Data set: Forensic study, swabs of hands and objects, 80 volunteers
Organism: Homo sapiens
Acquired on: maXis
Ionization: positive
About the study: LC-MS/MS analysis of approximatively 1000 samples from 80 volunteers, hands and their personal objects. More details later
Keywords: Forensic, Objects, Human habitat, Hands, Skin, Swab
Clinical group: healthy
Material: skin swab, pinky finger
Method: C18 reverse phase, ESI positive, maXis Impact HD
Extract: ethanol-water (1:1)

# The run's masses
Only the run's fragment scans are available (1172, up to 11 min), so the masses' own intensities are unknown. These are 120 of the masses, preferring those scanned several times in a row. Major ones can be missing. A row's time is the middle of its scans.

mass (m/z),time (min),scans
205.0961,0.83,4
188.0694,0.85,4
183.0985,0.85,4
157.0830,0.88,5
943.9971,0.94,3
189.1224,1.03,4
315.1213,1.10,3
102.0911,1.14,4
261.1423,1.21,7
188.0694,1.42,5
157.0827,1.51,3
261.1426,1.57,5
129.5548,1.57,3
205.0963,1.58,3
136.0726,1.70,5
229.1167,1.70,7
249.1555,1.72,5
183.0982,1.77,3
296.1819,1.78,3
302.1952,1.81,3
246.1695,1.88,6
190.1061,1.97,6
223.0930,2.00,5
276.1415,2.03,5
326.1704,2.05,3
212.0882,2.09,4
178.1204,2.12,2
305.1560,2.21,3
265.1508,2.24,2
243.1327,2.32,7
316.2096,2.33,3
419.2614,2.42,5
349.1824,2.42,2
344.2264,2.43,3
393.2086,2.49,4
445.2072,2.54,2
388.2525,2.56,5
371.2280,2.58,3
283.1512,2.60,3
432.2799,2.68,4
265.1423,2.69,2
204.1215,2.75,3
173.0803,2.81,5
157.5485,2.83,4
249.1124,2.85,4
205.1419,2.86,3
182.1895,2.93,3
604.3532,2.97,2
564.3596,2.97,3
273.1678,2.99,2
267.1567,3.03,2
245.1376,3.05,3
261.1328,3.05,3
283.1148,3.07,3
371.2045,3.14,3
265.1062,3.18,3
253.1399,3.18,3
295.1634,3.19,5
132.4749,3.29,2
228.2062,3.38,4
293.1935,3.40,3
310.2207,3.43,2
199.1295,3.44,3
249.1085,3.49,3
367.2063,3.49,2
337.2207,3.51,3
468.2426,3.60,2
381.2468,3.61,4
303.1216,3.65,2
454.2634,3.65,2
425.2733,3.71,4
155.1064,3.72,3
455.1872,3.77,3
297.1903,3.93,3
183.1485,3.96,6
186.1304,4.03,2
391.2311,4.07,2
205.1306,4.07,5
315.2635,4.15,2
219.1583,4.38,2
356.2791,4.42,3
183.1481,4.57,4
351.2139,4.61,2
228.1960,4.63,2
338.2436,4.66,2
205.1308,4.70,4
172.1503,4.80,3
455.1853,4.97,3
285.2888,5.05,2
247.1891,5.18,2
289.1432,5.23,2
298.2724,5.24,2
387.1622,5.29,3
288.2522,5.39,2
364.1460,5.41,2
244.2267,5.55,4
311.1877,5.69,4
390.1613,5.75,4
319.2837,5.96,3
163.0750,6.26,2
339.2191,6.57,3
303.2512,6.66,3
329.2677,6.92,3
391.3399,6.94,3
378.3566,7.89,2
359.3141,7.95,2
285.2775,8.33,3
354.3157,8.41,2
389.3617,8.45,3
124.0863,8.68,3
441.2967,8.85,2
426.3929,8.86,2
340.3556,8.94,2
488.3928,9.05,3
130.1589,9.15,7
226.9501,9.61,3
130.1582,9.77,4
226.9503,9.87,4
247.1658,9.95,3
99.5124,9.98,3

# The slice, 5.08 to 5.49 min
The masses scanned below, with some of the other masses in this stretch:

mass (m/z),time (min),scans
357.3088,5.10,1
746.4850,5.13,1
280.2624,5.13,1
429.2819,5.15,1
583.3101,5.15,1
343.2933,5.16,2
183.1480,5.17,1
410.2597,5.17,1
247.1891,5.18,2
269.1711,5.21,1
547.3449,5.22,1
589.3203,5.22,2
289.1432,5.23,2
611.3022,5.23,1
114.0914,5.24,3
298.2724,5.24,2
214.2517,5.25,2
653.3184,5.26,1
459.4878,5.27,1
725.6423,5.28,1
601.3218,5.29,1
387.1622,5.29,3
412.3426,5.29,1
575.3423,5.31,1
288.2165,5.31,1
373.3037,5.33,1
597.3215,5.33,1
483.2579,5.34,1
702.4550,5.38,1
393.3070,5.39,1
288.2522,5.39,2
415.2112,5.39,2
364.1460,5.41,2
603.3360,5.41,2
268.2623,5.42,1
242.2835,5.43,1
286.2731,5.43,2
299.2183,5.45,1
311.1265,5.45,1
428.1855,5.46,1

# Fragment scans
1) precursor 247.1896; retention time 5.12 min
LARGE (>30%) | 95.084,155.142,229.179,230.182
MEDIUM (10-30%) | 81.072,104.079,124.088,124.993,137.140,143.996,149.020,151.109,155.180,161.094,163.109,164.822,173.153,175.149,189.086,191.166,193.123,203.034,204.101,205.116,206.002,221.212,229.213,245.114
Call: A weak lead: MG 10:0, C13H26O4, [M+H]+. Some main peaks are unassigned, so the spectrum may be mixed.

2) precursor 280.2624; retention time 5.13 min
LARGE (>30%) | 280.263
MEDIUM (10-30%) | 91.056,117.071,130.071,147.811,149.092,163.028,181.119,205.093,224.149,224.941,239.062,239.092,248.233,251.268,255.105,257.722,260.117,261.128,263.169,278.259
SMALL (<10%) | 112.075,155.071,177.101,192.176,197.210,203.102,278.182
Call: Tentative composition C18H34NO+. Some main peaks are unassigned, so the spectrum may be mixed.

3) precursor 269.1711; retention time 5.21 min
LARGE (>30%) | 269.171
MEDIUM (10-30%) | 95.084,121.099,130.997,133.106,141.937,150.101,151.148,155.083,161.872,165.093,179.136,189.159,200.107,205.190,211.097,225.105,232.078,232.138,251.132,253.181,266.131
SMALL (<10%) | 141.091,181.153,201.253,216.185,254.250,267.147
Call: Elutes with scan 1, and the two masses fit one molecule, C13H26O4, as [M+H]+ there and [M+Na]+ here. That would make the ion C13H26NaO4+.

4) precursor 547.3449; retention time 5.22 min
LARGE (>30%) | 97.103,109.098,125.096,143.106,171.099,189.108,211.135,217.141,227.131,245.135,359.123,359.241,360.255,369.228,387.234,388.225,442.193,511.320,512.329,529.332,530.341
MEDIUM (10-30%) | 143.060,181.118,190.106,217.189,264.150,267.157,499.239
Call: Precursor loses H2O to 529.332. Fragments with one fitting formula: 143.060 C9H7N2+, 125.096 C8H13O+.

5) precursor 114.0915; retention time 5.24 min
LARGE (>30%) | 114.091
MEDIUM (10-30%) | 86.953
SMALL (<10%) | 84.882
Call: Ion formula C6H12NO+; adduct and structure open. A better scan would help confirm this.

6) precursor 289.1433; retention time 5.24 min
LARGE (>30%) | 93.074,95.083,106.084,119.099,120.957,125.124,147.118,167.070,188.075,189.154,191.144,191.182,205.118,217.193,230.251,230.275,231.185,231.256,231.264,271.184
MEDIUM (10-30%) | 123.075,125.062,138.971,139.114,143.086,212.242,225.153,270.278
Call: Precursor loses C6H10O4 to 143.086. Fragments with one fitting formula: 143.086 C11H11+.

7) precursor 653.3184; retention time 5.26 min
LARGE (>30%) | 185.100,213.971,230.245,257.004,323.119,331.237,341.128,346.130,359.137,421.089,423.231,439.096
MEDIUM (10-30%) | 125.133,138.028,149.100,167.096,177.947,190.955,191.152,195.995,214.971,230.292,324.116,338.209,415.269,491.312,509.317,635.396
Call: Fragments with one fitting formula: 138.028 C5H4N3O2+, 125.133 C9H17+.

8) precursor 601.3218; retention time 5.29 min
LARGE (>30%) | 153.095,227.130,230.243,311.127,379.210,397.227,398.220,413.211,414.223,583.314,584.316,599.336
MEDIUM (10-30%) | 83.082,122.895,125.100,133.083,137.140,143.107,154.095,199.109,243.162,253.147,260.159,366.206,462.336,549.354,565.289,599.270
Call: Precursor loses H2O to 583.314. Fragments with one fitting formula: 143.107 C8H15O2+.

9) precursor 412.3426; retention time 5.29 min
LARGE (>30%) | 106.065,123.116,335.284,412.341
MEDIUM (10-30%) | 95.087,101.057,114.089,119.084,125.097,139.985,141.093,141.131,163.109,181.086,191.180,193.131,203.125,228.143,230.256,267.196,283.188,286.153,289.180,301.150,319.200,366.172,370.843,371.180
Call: Fragments with one fitting formula: 106.065 C7H8N+.

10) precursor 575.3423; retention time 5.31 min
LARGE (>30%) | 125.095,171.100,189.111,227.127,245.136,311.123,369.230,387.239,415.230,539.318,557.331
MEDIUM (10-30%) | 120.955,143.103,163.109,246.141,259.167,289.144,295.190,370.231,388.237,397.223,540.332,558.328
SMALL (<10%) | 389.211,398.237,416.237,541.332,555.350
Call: Likely formula C29H50O11 ([M+H]+, ion C29H51O11+). Estimated probability 0.92. Class: Glycerolipids.
Fragment ions:
- 557.331: C29H49O10+ loss of H2O
- 540.332: C29H48O9+•
- 539.318: C29H47O9+ loss of 2 H2O
- 415.230: C21H35O8+ loss of C8H16O3
- 397.223: C21H33O7+ loss of C8H18O4
- 387.239: C20H35O7+ loss of C9H16O4
- 295.190: C17H27O4+
- 289.144: C17H21O4+
- 259.167: C17H23O2+
- 245.136: C12H21O5+
- 227.127: C12H19O4+
- 189.111: C9H17O4+
- 171.100: C9H15O3+
- 125.095: C8H13O+

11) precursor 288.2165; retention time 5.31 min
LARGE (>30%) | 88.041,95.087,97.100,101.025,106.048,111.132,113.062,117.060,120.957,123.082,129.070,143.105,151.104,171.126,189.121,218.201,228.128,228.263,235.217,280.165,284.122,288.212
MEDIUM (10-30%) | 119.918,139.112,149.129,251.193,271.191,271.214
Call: Precursor loses NH3 to 271.191. Fragments with one fitting formula: 139.112 C9H15O+.

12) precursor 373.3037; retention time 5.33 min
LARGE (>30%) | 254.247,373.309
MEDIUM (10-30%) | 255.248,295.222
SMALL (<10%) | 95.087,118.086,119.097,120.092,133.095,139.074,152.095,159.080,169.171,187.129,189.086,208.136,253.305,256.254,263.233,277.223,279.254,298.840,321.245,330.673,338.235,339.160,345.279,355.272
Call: Fragments with one fitting formula: 118.086 C5H12NO2+. Ranked ion formulas (unconfirmed): C20H41N2O4+, score 0.16.

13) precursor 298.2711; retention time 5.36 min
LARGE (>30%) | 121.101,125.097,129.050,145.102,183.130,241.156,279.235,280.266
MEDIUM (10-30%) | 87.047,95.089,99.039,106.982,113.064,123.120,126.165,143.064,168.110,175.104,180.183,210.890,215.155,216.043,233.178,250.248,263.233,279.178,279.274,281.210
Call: Tentative composition C18H36NO2+. A better scan would help confirm this. Some main peaks are unassigned, so the spectrum may be mixed.

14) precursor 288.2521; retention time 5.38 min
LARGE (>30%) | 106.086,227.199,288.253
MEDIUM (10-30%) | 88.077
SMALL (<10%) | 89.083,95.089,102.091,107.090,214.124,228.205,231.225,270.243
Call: Tentatively Lauryl diethanolamide, CCCCCCCCCCCC(=O)N(CCO)CCO or a related isomer (C16H33NO3, [M+H]+). A better scan would help confirm this. Estimated probability 0.53.
Fragment ions:
- 288.253: precursor
- 270.243: C16H32NO2+ loss of H2O
- 227.199: C14H27O2+ loss of C2H7NO
- 106.086: C4H12NO2+ loss of C12H22O
- 102.091: C5H12NO+ loss of C11H22O2

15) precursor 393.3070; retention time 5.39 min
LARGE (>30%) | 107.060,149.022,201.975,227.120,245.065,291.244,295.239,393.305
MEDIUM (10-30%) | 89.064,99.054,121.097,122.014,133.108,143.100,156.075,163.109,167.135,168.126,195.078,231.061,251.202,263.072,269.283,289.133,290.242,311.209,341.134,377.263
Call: Tentative composition C21H42N2NaO3+. Another ion of the same compound would help confirm this. Some main peaks are unassigned, so the spectrum may be mixed.

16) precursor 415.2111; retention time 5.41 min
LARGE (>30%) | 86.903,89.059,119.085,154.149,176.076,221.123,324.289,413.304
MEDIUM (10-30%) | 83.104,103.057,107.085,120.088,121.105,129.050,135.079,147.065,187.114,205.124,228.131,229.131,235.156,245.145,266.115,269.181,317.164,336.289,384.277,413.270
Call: Ion formula C24H31O6+; adduct and structure open. A better scan would help confirm this. Some main peaks are unassigned, so the spectrum may be mixed.

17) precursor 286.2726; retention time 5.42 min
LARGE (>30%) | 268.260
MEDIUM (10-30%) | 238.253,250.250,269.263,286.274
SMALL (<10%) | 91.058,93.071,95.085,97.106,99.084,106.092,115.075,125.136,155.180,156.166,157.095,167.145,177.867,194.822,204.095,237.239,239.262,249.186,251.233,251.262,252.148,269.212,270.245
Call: Ion formula C17H36NO2+; adduct and structure open. A better scan would help confirm this.

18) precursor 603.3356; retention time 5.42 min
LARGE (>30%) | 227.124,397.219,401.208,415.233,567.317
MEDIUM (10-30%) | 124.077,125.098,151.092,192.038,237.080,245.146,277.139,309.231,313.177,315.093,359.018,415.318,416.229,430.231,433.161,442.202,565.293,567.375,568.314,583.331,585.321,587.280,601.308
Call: Ion formula C30H51O12+; adduct and structure open. A better scan would help confirm this. Some main peaks are unassigned, so the spectrum may be mixed.

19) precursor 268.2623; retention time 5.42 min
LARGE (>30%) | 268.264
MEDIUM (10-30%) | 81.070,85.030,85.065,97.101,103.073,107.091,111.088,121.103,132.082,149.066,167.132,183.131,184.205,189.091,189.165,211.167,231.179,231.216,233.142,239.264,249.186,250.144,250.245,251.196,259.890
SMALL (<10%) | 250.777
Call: Tentative composition C17H34NO+. A better scan would help confirm this. Some main peaks are unassigned, so the spectrum may be mixed.

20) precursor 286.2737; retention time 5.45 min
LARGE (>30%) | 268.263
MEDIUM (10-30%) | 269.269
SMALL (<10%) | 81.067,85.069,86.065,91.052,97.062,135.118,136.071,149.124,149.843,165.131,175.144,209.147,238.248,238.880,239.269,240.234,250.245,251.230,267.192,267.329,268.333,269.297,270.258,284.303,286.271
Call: Likely formula C17H35NO2 ([M+H]+, ion C17H36NO2+). Estimated probability 0.91.
Fragment ions:
- 286.271: precursor
- 268.263: C17H34NO+ loss of H2O

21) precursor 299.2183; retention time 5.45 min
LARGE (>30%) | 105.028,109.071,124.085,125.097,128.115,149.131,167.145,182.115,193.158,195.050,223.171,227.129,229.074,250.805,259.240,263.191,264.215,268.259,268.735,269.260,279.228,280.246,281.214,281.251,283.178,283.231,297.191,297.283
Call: Tentative composition C17H31O4+. A better scan would help confirm this. Some main peaks are unassigned, so the spectrum may be mixed.

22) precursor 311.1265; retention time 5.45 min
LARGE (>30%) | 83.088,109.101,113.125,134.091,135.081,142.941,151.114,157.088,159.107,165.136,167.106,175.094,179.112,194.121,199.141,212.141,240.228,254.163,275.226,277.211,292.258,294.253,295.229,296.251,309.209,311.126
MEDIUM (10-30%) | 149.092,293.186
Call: Fragments with one fitting formula: 135.081 C9H11O+, 109.101 C8H13+.

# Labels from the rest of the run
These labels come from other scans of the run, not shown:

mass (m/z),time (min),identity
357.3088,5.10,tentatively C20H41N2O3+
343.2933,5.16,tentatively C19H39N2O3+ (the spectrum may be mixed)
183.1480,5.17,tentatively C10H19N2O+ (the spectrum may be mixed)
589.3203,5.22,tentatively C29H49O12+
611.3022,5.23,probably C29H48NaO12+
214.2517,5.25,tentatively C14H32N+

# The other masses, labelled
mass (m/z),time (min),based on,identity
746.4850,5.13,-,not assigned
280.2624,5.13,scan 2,tentatively C18H34NO+ (the spectrum may be mixed)
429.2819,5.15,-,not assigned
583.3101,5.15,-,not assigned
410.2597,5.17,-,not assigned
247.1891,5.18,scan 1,"tentatively MG 10:0, C13H26O4 [M+H]+ (the spectrum may be mixed)"
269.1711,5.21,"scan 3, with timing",probably [M+Na]+ of the molecule that gives 247.1891 (tentatively MG 10:0)
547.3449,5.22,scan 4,not assigned
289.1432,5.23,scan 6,not assigned
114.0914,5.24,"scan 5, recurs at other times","probably C6H12NO+ (perhaps background, or a peak's tail)"
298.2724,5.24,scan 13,tentatively C18H36NO2+ (the spectrum may be mixed)
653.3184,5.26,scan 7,not assigned
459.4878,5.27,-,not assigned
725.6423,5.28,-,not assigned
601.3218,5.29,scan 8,not assigned
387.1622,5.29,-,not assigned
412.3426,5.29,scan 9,not assigned
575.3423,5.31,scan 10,probably C29H50O11 [M+H]+
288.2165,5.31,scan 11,not assigned
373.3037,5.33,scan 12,not assigned
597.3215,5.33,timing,probably [M+Na]+ of the molecule that gives 575.3423 (C29H50O11)
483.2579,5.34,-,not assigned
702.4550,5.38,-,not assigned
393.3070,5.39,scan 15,tentatively C21H42N2NaO3+ (the spectrum may be mixed)
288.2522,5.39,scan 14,"tentatively Lauryl diethanolamide or an isomer, C16H33NO3 [M+H]+, usually a lab contaminant"
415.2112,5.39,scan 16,probably C24H31O6+ (the spectrum may be mixed)
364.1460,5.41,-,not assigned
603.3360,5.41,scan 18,probably C30H51O12+ (the spectrum may be mixed)
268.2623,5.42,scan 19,tentatively C17H34NO+ (the spectrum may be mixed)
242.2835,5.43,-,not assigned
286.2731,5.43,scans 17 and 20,probably C17H35NO2 [M+H]+
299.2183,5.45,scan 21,tentatively C17H31O4+ (the spectrum may be mixed)
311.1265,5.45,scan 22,not assigned
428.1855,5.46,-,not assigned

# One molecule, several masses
- At 5.18 min, 2 masses probably come from one molecule, tentatively MG 10:0 (C13H26O4): 247.1891 [M+H]+ and 269.1711 [M+Na]+.
- At 5.31 min, 2 masses probably come from one molecule, C29H50O11: 575.3423 [M+H]+ and 597.3215 [M+Na]+.